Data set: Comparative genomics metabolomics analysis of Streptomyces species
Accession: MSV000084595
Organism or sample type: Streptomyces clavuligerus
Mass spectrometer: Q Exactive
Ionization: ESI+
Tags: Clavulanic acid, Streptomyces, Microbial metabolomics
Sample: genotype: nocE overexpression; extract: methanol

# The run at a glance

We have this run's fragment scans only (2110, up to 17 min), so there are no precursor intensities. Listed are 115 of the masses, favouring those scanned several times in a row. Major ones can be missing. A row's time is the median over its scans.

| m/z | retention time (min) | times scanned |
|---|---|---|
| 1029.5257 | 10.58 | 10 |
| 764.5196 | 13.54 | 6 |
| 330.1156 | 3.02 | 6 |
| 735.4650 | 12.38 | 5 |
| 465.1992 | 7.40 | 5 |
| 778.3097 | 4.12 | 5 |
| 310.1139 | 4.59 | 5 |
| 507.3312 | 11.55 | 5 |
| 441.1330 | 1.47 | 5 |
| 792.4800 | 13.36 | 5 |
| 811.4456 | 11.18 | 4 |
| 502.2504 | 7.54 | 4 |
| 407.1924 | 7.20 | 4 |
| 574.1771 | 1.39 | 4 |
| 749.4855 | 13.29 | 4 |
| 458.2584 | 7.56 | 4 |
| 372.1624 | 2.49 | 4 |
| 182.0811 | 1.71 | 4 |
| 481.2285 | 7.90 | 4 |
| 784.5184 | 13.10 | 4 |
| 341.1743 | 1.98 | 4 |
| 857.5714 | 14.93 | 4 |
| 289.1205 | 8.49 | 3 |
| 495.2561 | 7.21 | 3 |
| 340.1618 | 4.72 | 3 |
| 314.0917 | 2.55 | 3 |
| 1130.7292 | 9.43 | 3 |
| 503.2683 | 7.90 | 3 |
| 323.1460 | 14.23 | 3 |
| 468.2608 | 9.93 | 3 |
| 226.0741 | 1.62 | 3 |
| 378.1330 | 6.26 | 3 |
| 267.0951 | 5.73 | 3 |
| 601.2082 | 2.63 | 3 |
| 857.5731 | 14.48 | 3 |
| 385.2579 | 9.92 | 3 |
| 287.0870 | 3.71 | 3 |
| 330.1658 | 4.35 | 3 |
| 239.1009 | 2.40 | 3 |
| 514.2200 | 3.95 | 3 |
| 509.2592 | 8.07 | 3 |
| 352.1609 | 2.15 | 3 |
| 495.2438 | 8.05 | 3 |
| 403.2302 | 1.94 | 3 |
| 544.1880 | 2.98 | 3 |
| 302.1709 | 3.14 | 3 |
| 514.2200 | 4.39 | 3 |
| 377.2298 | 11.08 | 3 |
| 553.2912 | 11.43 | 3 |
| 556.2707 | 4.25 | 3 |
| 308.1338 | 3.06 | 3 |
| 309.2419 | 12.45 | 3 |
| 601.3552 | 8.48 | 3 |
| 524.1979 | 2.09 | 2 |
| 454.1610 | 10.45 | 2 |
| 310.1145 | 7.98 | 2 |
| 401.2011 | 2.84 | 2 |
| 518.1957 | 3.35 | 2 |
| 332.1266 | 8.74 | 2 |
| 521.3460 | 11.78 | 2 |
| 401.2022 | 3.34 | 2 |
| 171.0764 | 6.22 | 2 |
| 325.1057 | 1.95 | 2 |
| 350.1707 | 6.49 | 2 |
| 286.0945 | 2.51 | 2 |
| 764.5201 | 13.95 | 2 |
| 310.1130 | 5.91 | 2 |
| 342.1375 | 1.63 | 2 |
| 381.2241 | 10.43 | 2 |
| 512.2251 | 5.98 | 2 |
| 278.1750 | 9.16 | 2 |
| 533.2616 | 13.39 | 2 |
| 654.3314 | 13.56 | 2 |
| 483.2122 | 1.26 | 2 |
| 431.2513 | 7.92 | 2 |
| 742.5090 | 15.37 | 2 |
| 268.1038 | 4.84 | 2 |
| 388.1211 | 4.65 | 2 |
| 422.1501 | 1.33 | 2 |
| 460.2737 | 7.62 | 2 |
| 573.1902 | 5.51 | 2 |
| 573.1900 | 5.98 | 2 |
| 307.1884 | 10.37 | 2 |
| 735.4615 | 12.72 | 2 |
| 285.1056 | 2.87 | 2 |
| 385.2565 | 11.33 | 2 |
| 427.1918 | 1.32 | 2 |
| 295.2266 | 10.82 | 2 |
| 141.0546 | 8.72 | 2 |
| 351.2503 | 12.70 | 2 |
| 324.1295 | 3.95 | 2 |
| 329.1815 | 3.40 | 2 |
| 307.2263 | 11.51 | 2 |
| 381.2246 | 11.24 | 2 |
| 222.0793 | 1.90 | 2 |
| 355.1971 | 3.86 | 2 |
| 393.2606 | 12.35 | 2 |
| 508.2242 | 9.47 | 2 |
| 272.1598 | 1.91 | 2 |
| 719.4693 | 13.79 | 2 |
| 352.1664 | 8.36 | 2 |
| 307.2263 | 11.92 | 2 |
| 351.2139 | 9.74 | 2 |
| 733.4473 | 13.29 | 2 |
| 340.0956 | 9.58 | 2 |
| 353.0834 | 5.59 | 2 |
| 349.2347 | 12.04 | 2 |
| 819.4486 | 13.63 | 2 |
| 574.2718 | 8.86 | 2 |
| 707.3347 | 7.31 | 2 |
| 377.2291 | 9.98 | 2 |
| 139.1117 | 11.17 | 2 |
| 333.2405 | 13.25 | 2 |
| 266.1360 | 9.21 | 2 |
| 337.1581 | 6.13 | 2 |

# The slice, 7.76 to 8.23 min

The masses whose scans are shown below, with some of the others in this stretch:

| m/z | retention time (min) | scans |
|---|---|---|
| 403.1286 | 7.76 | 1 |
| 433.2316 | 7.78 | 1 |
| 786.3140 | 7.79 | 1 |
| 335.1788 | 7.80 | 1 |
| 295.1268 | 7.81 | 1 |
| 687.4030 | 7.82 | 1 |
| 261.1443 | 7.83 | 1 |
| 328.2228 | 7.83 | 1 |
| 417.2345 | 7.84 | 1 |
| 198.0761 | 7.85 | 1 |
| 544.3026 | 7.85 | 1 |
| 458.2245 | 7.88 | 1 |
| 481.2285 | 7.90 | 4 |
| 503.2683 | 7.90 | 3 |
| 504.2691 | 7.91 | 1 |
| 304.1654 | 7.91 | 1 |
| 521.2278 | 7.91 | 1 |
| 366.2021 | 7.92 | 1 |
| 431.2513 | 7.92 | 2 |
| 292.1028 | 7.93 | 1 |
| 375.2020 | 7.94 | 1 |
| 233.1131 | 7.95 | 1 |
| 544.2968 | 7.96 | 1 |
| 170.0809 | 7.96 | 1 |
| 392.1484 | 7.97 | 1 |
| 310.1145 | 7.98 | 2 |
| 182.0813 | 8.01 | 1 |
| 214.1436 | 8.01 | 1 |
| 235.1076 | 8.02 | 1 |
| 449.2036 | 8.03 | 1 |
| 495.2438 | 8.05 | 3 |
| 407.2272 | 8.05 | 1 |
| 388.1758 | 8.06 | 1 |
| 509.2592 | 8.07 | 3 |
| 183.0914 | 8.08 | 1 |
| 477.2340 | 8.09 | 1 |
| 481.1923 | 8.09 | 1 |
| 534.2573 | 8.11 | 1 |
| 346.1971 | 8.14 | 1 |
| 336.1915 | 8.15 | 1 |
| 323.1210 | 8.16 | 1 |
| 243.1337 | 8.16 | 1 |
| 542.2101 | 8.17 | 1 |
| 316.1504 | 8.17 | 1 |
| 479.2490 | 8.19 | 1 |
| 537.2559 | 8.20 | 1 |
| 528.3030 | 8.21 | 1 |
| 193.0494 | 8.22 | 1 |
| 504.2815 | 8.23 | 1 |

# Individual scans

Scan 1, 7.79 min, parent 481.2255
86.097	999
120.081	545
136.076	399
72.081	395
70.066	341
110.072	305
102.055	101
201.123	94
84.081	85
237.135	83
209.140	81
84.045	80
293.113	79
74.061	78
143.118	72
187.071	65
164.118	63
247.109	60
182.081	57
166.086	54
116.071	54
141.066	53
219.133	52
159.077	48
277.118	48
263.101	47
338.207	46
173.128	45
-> Low-mass fragments fit 164.118 C9H14N3+, 143.118 C7H15N2O+, 141.066 C6H9N2O2+, 136.076 C8H10NO+, 120.081 C8H10N+, 116.071 C5H10NO2+, 110.072 C5H8N3+, 102.055 C4H8NO2+, 86.097 C5H12N+, 84.081 C5H10N+, 84.045 C4H6NO+, 74.061 C3H8NO+, 72.081 C4H10N+, 70.066 C4H8N+.

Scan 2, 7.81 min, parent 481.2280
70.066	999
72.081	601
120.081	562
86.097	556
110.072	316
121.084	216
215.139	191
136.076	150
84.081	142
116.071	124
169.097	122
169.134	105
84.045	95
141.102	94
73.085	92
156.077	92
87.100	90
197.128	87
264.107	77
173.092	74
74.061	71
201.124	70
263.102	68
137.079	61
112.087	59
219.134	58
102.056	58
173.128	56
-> Ion C22H33N4O8+, likely [M+H]+ of C22H32N4O8; structure open. This scan alone may not settle the call. (p = 0.78).
Annotated peaks: m/z 263.102 C13H15N2O4+; m/z 219.134 C9H19N2O4+; m/z 215.139 C10H19N2O3+; m/z 201.124 C9H17N2O3+; m/z 197.128 C10H17N2O2+; m/z 173.128 C8H17N2O2+; m/z 173.092 C7H13N2O3+; m/z 169.134 C9H17N2O+; m/z 169.097 C8H13N2O2+; m/z 156.077 C6H10N3O2+; m/z 141.102 C7H13N2O+; m/z 136.076 C8H10NO+; m/z 120.081 C8H10N+; m/z 116.071 C5H10NO2+; m/z 112.087 C5H10N3+; m/z 110.072 C5H8N3+; m/z 102.056 C4H8NO2+; m/z 86.097 C5H12N+; m/z 84.081 C5H10N+; m/z 84.045 C4H6NO+; m/z 74.061 C3H8NO+; m/z 72.081 C4H10N+; m/z 70.066 C4H8N+
Chance of each structure for C22H32N4O8 [M+H]+: CC(C)CC(N)C(=O)NCC(=O)NC(CCC(=O)O)C(=O)NC(Cc1ccc(O)cc1)C(=O)O (in silico): 0.09; CCC(C)C(N)C(=O)NCC(=O)NC(CCC(=O)O)C(=O)NC(Cc1ccc(O)cc1)C(=O)O (in silico): 0.03; not listed: 0.88

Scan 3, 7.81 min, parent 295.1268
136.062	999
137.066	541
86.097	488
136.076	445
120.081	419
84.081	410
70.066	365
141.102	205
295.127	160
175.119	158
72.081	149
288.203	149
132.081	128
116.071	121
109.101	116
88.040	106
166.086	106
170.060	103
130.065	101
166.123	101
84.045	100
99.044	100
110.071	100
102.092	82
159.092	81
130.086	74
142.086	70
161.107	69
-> Low-mass fragments fit 166.123 C10H16NO+, 159.092 C10H11N2+, 142.086 C7H12NO2+, 141.102 C7H13N2O+, 136.076 C8H10NO+, 136.062 C5H6N5+, 132.081 C9H10N+, 130.086 C6H12NO2+, 130.065 C9H8N+, 120.081 C8H10N+, 116.071 C5H10NO2+, 110.071 C5H8N3+, 109.101 C8H13+, 102.092 C5H12NO+, 99.044 C5H7O2+, 88.040 C3H6NO2+, 86.097 C5H12N+, 84.081 C5H10N+, 84.045 C4H6NO+, 72.081 C4H10N+, 70.066 C4H8N+.

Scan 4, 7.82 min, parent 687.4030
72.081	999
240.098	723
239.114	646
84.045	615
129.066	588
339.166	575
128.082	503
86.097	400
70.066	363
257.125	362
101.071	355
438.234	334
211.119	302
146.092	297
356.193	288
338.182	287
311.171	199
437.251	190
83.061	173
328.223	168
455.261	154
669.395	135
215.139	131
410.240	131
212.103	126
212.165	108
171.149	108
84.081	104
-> Losses from the precursor: H2O to 669.395. Low-mass fragments fit 171.149 C9H19N2O+, 146.092 C5H12N3O2+, 129.066 C5H9N2O2+, 128.082 C5H10N3O+, 101.071 C4H9N2O+, 86.097 C5H12N+, 84.081 C5H10N+, 84.045 C4H6NO+, 83.061 C4H7N2+, 72.081 C4H10N+, 70.066 C4H8N+.

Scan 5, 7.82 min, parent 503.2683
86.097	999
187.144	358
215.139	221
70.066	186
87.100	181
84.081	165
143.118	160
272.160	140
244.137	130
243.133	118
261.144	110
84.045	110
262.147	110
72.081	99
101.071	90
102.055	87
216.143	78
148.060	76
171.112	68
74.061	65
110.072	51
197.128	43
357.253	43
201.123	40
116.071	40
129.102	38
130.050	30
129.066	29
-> Ion C22H39N4O9+, likely [M+H]+ of C22H38N4O9; structure open. (p = 0.70).
Annotated peaks: m/z 272.160 C12H22N3O4+; m/z 262.147 C18H18N2+•; m/z 215.139 C10H19N2O3+; m/z 201.123 C9H17N2O3+; m/z 197.128 C10H17N2O2+; m/z 187.144 C9H19N2O2+; m/z 171.112 C8H15N2O2+; m/z 148.060 C5H10NO4+; m/z 143.118 C7H15N2O+; m/z 116.071 C5H10NO2+; m/z 110.072 C5H8N3+; m/z 102.055 C4H8NO2+; m/z 101.071 C4H9N2O+; m/z 86.097 C5H12N+; m/z 84.081 C5H10N+; m/z 84.045 C4H6NO+; m/z 74.061 C3H8NO+; m/z 72.081 C4H10N+; m/z 70.066 C4H8N+
Chance of each structure for C22H38N4O9 [M+H]+: CC(C)CC(N)C(=O)NC(CCC(=O)O)C(=O)NC(CCC(=O)O)C(=O)NC(CC(C)C)C(=O)O: 0.13; not listed: 0.87

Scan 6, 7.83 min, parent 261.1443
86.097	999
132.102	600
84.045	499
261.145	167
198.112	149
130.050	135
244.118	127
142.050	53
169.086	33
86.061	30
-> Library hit: gamma-Glutamylleucine; C11H20N2O5; [M+H]+; CC(C)CC(N=C(O)CCC(N)C(=O)O)C(=O)O. A positional isomer or stereoisomer could give the same spectrum.
Annotated peaks: m/z 261.145 C11H21N2O5+ (precursor); m/z 244.118 C11H18NO5+ loss of NH3; m/z 198.112 C10H16NO3+ loss of CH5NO2; m/z 169.086 C9H13O3+ loss of C2H8N2O2; m/z 142.050 C6H8NO3+; m/z 132.102 C6H14NO2+; m/z 130.050 C5H8NO3+; m/z 86.097 C5H12N+; m/z 86.061 C4H8NO+; m/z 84.045 C4H6NO+

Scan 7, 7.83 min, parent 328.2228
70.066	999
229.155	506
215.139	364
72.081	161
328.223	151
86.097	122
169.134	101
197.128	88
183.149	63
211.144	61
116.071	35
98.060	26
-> The ion is C16H30N3O4+. (p = 1.00).
Annotated peaks: m/z 328.223 C16H30N3O4+ (precursor); m/z 229.155 C11H21N2O3+ loss of C5H9NO; m/z 215.139 C10H19N2O3+; m/z 211.144 C11H19N2O2+; m/z 197.128 C10H17N2O2+; m/z 183.149 C10H19N2O+; m/z 169.134 C9H17N2O+; m/z 86.097 C5H12N+; m/z 72.081 C4H10N+; m/z 70.066 C4H8N+

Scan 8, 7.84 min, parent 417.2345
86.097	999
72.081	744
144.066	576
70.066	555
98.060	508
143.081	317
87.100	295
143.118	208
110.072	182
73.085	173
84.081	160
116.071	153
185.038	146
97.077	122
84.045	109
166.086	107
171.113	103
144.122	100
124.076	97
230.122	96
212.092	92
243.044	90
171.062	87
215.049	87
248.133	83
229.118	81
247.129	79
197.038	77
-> Tentative composition C18H33N4O7+. This spectrum alone may not be enough to confirm it. (p = 0.65).
Annotated peaks: m/z 247.129 C10H19N2O5+; m/z 229.118 C10H17N2O4+; m/z 212.092 C10H14NO4+; m/z 171.113 C8H15N2O2+; m/z 171.062 C3H11N2O6+; m/z 166.086 C9H12NO2+; m/z 144.066 C6H10NO3+; m/z 143.118 C7H15N2O+; m/z 143.081 C6H11N2O2+; m/z 124.076 C7H10NO+; m/z 116.071 C5H10NO2+; m/z 110.072 C5H8N3+; m/z 98.060 C5H8NO+; m/z 97.077 C5H9N2+; m/z 86.097 C5H12N+; m/z 84.081 C5H10N+; m/z 84.045 C4H6NO+; m/z 72.081 C4H10N+; m/z 70.066 C4H8N+

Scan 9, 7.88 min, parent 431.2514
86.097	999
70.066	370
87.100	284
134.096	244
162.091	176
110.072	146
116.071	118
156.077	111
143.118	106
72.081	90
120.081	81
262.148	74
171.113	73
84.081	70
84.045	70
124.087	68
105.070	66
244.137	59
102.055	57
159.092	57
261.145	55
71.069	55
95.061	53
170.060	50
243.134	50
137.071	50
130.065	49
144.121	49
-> Tentative composition C19H35N4O7+. This scan alone may not settle the call. (p = 0.62).
Annotated peaks: m/z 261.145 C11H21N2O5+; m/z 243.134 C11H19N2O4+; m/z 171.113 C8H15N2O2+; m/z 170.060 C11H8NO+; m/z 162.091 C10H12NO+; m/z 159.092 C10H11N2+; m/z 156.077 C6H10N3O2+; m/z 143.118 C7H15N2O+; m/z 137.071 C7H9N2O+; m/z 134.096 C9H12N+; m/z 130.065 C9H8N+; m/z 124.087 C6H10N3+; m/z 120.081 C8H10N+; m/z 116.071 C5H10NO2+; m/z 110.072 C5H8N3+; m/z 105.070 C8H9+; m/z 102.055 C4H8NO2+; m/z 95.061 C5H7N2+; m/z 86.097 C5H12N+; m/z 84.081 C5H10N+; m/z 84.045 C4H6NO+; m/z 72.081 C4H10N+; m/z 70.066 C4H8N+

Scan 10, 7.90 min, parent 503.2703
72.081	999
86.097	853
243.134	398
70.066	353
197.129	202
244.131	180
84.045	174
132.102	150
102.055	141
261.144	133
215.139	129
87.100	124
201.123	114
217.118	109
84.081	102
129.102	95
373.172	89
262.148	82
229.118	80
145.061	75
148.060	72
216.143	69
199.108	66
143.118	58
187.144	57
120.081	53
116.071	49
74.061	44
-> Ion C22H39N4O9+, likely [M+H]+ of C22H38N4O9; structure open. (p = 0.71).
Annotated peaks: m/z 373.172 C15H25N4O7+; m/z 261.144 C11H21N2O5+; m/z 243.134 C11H19N2O4+; m/z 229.118 C10H17N2O4+; m/z 217.118 C9H17N2O4+; m/z 215.139 C10H19N2O3+; m/z 201.123 C9H17N2O3+; m/z 199.108 C9H15N2O3+; m/z 197.129 C10H17N2O2+; m/z 187.144 C9H19N2O2+; m/z 148.060 C5H10NO4+; m/z 145.061 C5H9N2O3+; m/z 143.118 C7H15N2O+; m/z 132.102 C6H14NO2+; m/z 129.102 C6H13N2O+; m/z 120.081 C8H10N+; m/z 116.071 C5H10NO2+; m/z 102.055 C4H8NO2+; m/z 86.097 C5H12N+; m/z 84.081 C5H10N+; m/z 84.045 C4H6NO+; m/z 74.061 C3H8NO+; m/z 72.081 C4H10N+; m/z 70.066 C4H8N+
Chance of each structure for C22H38N4O9 [M+H]+: CC(C)CC(N)C(=O)NC(CCC(=O)O)C(=O)NC(CCC(=O)O)C(=O)NC(CC(C)C)C(=O)O: 0.13; not listed: 0.87

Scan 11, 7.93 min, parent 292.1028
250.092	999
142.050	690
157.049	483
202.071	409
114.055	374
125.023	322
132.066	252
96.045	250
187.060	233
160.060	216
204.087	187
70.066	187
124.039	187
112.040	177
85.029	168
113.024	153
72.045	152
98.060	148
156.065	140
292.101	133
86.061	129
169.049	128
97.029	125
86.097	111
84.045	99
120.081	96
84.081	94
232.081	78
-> The ion is C11H18NO8+. (p = 1.00).
Annotated peaks: m/z 292.101 C11H18NO8+ (precursor); m/z 250.092 C9H16NO7+ loss of C2H2O; m/z 232.081 C9H14NO6+ loss of C2H4O2; m/z 204.087 C8H14NO5+ loss of C3H4O3; m/z 202.071 C8H12NO5+ loss of C3H6O3; m/z 187.060 C8H11O5+; m/z 169.049 C8H9O4+; m/z 160.060 C6H10NO4+; m/z 157.049 C7H9O4+; m/z 156.065 C7H10NO3+; m/z 142.050 C6H8NO3+; m/z 132.066 C5H10NO3+; m/z 125.023 C6H5O3+; m/z 124.039 C6H6NO2+; m/z 120.081 C8H10N+; m/z 114.055 C5H8NO2+; m/z 113.024 C5H5O3+; m/z 112.040 C5H6NO2+; m/z 98.060 C5H8NO+; m/z 97.029 C5H5O2+; m/z 96.045 C5H6NO+; m/z 86.097 C5H12N+; m/z 86.061 C4H8NO+; m/z 85.029 C4H5O2+; m/z 84.081 C5H10N+; m/z 84.045 C4H6NO+; m/z 72.045 C3H6NO+; m/z 70.066 C4H8N+

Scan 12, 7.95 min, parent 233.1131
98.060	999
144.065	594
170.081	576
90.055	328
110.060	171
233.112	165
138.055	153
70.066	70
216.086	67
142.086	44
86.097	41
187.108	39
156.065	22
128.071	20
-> Ion C9H17N2O5+, likely [M+H]+ of C9H16N2O5; structure open. (p = 0.99). Likely class: Carboxylic acids and derivatives.
Annotated peaks: m/z 233.112 C9H17N2O5+ (precursor); m/z 216.086 C9H14NO5+ loss of NH3; m/z 170.081 C8H12NO3+ loss of CH5NO2; m/z 144.065 C6H10NO3+ loss of C3H7NO2; m/z 142.086 C7H12NO2+ loss of C2H5NO3; m/z 138.055 C7H8NO2+; m/z 110.060 C6H8NO+; m/z 98.060 C5H8NO+; m/z 90.055 C3H8NO2+; m/z 86.097 C5H12N+; m/z 70.066 C4H8N+
Chance of each structure for C9H16N2O5 [M+H]+: CC(NC(=O)CCCC(N)C(=O)O)C(=O)O (in silico): 0.13; not listed: 0.87

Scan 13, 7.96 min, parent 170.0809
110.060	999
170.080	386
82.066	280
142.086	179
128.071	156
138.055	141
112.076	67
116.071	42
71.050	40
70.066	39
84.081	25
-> The ion is C8H12NO3+. May be an in-source fragment. (p = 0.99).
Annotated peaks: m/z 170.080 C8H12NO3+ (precursor); m/z 142.086 C7H12NO2+ loss of CO; m/z 138.055 C7H8NO2+ loss of CH4O; m/z 128.071 C6H10NO2+ loss of C2H2O; m/z 116.071 C5H10NO2+ loss of C3H2O; m/z 112.076 C6H10NO+ loss of C2H2O2; m/z 110.060 C6H8NO+ loss of C2H4O2; m/z 82.066 C5H8N+ loss of C3H4O3; m/z 71.050 C4H7O+ loss of C4H5NO2

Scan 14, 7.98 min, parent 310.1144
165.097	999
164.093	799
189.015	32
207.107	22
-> Tentative composition C12H16N5O5+.

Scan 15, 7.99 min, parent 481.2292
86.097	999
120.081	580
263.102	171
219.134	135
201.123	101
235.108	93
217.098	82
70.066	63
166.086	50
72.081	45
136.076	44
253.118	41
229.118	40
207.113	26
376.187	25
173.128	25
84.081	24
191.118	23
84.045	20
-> The ion is C22H33N4O8+. (p = 1.00).
Annotated peaks: m/z 263.102 C13H15N2O4+; m/z 253.118 C12H17N2O4+; m/z 235.108 C12H15N2O3+; m/z 229.118 C10H17N2O4+; m/z 219.134 C9H19N2O4+; m/z 217.098 C12H13N2O2+; m/z 201.123 C9H17N2O3+; m/z 166.086 C9H12NO2+; m/z 136.076 C8H10NO+; m/z 120.081 C8H10N+; m/z 86.097 C5H12N+; m/z 72.081 C4H10N+; m/z 70.066 C4H8N+

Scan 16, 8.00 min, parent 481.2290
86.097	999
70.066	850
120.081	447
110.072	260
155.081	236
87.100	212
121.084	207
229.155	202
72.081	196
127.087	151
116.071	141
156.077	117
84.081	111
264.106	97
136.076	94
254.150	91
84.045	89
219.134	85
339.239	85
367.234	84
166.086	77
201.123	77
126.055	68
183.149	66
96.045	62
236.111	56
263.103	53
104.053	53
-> Ion C22H33N4O8+, likely [M+H]+ of C22H32N4O8; structure open. This scan alone may not settle the call. (p = 0.93).
Annotated peaks: m/z 367.234 C18H31N4O4+; m/z 263.103 C13H15N2O4+; m/z 254.150 C12H20N3O3+; m/z 229.155 C11H21N2O3+; m/z 219.134 C9H19N2O4+; m/z 201.123 C9H17N2O3+; m/z 183.149 C10H19N2O+; m/z 166.086 C9H12NO2+; m/z 156.077 C6H10N3O2+; m/z 155.081 C7H11N2O2+; m/z 136.076 C8H10NO+; m/z 127.087 C6H11N2O+; m/z 126.055 C6H8NO2+; m/z 120.081 C8H10N+; m/z 116.071 C5H10NO2+; m/z 110.072 C5H8N3+; m/z 96.045 C5H6NO+; m/z 86.097 C5H12N+; m/z 84.081 C5H10N+; m/z 84.045 C4H6NO+; m/z 72.081 C4H10N+; m/z 70.066 C4H8N+

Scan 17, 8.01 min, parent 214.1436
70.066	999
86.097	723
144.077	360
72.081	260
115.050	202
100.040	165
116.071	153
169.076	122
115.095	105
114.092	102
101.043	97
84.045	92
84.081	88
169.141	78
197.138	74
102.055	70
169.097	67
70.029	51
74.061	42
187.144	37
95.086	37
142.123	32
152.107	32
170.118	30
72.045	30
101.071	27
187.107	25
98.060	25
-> Ion C11H20NO3+, likely [M+H]+ of C11H19NO3; structure open. (p = 0.92).
Annotated peaks: m/z 116.071 C5H10NO2+ loss of C6H10O; m/z 114.092 C6H12NO+; m/z 102.055 C4H8NO2+; m/z 100.040 C4H6NO2+; m/z 86.097 C5H12N+; m/z 84.081 C5H10N+; m/z 84.045 C4H6NO+; m/z 74.061 C3H8NO+; m/z 72.081 C4H10N+; m/z 70.066 C4H8N+; m/z 70.029 C3H4NO+

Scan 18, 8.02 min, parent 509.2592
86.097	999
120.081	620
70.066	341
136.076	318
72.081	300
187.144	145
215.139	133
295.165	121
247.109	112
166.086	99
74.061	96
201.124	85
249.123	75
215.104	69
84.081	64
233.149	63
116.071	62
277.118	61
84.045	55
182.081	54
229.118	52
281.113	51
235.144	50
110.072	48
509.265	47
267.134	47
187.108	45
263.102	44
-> Tentative composition C24H37N4O8+. (p = 0.67).
Annotated peaks: m/z 509.265 C24H37N4O8+ (precursor); m/z 295.165 C15H23N2O4+; m/z 281.113 C13H17N2O5+; m/z 277.118 C14H17N2O4+; m/z 267.134 C13H19N2O4+; m/z 249.123 C13H17N2O3+; m/z 247.109 C13H15N2O3+; m/z 235.144 C13H19N2O2+; m/z 233.149 C10H21N2O4+; m/z 215.139 C10H19N2O3+; m/z 215.104 C9H15N2O4+; m/z 201.124 C9H17N2O3+; m/z 187.144 C9H19N2O2+; m/z 187.108 C8H15N2O3+; m/z 182.081 C9H12NO3+; m/z 166.086 C9H12NO2+; m/z 136.076 C8H10NO+; m/z 120.081 C8H10N+; m/z 116.071 C5H10NO2+; m/z 110.072 C5H8N3+; m/z 86.097 C5H12N+; m/z 84.081 C5H10N+; m/z 84.045 C4H6NO+; m/z 74.061 C3H8NO+; m/z 72.081 C4H10N+; m/z 70.066 C4H8N+

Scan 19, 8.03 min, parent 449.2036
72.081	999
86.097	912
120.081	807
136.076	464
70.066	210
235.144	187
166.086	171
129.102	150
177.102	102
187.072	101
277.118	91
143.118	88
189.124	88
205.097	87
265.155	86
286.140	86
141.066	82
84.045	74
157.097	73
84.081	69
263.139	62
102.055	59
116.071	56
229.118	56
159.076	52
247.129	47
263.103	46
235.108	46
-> Ion C21H29N4O7+, likely [M+H]+ of C21H28N4O7; structure open. This scan alone may not settle the call. (p = 0.82).
Annotated peaks: m/z 286.140 C12H20N3O5+; m/z 277.118 C14H17N2O4+; m/z 265.155 C14H21N2O3+; m/z 263.139 C14H19N2O3+; m/z 263.103 C13H15N2O4+; m/z 247.129 C10H19N2O5+; m/z 235.144 C13H19N2O2+; m/z 235.108 C12H15N2O3+; m/z 229.118 C10H17N2O4+; m/z 205.097 C11H13N2O2+; m/z 189.124 C8H17N2O3+; m/z 187.072 C7H11N2O4+; m/z 177.102 C10H13N2O+; m/z 166.086 C9H12NO2+; m/z 159.076 C6H11N2O3+; m/z 157.097 C7H13N2O2+; m/z 143.118 C7H15N2O+; m/z 141.066 C6H9N2O2+; m/z 136.076 C8H10NO+; m/z 129.102 C6H13N2O+; m/z 120.081 C8H10N+; m/z 116.071 C5H10NO2+; m/z 102.055 C4H8NO2+; m/z 86.097 C5H12N+; m/z 84.081 C5H10N+; m/z 84.045 C4H6NO+; m/z 72.081 C4H10N+; m/z 70.066 C4H8N+

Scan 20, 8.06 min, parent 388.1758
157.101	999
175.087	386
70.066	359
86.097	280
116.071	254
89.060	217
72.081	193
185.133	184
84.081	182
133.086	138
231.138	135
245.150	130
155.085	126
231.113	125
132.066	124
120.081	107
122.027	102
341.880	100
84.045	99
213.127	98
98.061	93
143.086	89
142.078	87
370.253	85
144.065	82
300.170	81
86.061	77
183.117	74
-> Low-mass fragments fit 157.101 C12H13+, 155.085 C12H11+, 144.065 C6H10NO3+, 143.086 C11H11+, 133.086 C6H13O3+, 132.066 C5H10NO3+, 120.081 C8H10N+, 116.071 C5H10NO2+, 98.061 C5H8NO+, 89.060 C4H9O2+, 86.097 C5H12N+, 86.061 C4H8NO+, 84.081 C5H10N+, 84.045 C4H6NO+, 72.081 C4H10N+, 70.066 C4H8N+.

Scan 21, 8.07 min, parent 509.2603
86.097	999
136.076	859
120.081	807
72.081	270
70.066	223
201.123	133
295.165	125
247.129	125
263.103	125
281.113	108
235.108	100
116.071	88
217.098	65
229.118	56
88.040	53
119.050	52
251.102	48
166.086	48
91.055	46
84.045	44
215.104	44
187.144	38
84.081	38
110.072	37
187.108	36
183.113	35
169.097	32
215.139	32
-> Ion C24H37N4O8+, likely [M+H]+ of C24H36N4O8; structure open. This scan alone may not settle the call. (p = 0.89).
Annotated peaks: m/z 295.165 C15H23N2O4+; m/z 281.113 C13H17N2O5+; m/z 263.103 C13H15N2O4+; m/z 247.129 C10H19N2O5+; m/z 235.108 C12H15N2O3+; m/z 229.118 C10H17N2O4+; m/z 217.098 C12H13N2O2+; m/z 201.123 C9H17N2O3+; m/z 166.086 C9H12NO2+; m/z 136.076 C8H10NO+; m/z 120.081 C8H10N+; m/z 119.050 C8H7O+; m/z 116.071 C5H10NO2+; m/z 91.055 C7H7+; m/z 88.040 C3H6NO2+; m/z 86.097 C5H12N+; m/z 84.045 C4H6NO+; m/z 72.081 C4H10N+; m/z 70.066 C4H8N+

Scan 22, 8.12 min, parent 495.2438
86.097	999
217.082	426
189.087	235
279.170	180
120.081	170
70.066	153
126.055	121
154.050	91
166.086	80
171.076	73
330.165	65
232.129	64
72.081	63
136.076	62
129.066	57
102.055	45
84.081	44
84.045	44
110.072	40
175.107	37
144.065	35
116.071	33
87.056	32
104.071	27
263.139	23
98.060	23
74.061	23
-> Ion C23H35N4O8+, likely [M+H]+ of C23H34N4O8; structure open. (p = 0.99).
Annotated peaks: m/z 279.170 C15H23N2O3+; m/z 232.129 C9H18N3O4+; m/z 217.082 C8H13N2O5+; m/z 189.087 C7H13N2O4+; m/z 171.076 C7H11N2O3+; m/z 166.086 C9H12NO2+; m/z 154.050 C7H8NO3+; m/z 136.076 C8H10NO+; m/z 129.066 C5H9N2O2+; m/z 126.055 C6H8NO2+; m/z 120.081 C8H10N+; m/z 110.072 C5H8N3+; m/z 102.055 C4H8NO2+; m/z 86.097 C5H12N+; m/z 84.081 C5H10N+; m/z 84.045 C4H6NO+; m/z 72.081 C4H10N+; m/z 70.066 C4H8N+

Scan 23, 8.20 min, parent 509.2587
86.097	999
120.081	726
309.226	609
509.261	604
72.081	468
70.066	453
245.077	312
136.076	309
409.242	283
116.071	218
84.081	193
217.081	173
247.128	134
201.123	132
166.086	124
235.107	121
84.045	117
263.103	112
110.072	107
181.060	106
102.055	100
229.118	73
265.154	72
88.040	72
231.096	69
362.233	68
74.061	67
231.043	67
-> Low-mass fragments fit 136.076 C8H10NO+, 120.081 C8H10N+, 116.071 C5H10NO2+, 110.072 C5H8N3+, 102.055 C4H8NO2+, 88.040 C3H6NO2+, 86.097 C5H12N+, 84.081 C5H10N+, 84.045 C4H6NO+, 74.061 C3H8NO+, 72.081 C4H10N+.

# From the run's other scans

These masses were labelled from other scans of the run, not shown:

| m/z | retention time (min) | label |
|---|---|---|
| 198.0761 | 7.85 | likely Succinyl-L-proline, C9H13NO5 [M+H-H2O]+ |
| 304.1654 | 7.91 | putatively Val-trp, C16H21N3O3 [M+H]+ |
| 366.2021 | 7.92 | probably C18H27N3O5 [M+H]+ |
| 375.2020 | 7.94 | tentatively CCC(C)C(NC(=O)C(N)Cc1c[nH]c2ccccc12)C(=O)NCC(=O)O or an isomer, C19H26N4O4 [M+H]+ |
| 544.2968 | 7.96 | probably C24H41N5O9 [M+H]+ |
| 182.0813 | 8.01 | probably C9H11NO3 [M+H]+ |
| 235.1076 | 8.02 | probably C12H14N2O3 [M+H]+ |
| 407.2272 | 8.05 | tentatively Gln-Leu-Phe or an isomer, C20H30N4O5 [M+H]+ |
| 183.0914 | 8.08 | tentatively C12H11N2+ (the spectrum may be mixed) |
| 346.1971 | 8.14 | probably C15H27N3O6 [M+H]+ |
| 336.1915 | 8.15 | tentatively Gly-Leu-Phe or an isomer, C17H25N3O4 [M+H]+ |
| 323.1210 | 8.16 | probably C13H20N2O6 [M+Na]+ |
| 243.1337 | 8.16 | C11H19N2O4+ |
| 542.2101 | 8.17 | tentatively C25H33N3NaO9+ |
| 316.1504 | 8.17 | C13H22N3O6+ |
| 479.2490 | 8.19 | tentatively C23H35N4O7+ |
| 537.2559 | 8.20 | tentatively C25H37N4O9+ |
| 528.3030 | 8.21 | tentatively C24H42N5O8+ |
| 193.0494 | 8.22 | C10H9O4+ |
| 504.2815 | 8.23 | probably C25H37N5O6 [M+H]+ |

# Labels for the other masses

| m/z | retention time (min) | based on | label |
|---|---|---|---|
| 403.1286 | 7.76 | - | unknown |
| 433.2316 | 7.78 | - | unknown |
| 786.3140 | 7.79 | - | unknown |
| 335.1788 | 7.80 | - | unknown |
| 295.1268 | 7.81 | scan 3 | unknown |
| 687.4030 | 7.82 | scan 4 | unknown |
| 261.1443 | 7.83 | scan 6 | putatively gamma-Glutamylleucine or an isomer, C11H20N2O5 [M+H]+ |
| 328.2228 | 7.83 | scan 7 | C16H30N3O4+ |
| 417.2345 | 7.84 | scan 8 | tentatively C18H33N4O7+ |
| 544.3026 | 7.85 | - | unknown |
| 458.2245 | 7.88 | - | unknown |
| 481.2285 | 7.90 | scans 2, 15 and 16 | probably C22H32N4O8 [M+H]+ |
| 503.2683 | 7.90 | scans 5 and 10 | probably C22H38N4O9 [M+H]+ |
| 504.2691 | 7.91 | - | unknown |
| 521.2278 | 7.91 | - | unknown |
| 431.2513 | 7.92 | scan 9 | tentatively C19H35N4O7+ |
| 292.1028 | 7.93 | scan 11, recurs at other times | C11H18NO8+ (perhaps background, or a peak's tail) |
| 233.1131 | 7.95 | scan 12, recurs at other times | probably C9H16N2O5 [M+H]+ (perhaps background, or a peak's tail) |
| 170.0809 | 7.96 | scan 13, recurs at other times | C8H12NO3+ (perhaps background, or a peak's tail) |
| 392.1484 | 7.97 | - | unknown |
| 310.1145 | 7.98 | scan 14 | tentatively C12H16N5O5+ |
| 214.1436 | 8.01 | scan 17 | probably C11H19NO3 [M+H]+ |
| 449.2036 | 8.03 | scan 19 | probably C21H28N4O7 [M+H]+ |
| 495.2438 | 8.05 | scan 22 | probably C23H34N4O8 [M+H]+ |
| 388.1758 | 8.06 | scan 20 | unknown |
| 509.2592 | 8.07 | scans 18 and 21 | probably C24H36N4O8 [M+H]+ |
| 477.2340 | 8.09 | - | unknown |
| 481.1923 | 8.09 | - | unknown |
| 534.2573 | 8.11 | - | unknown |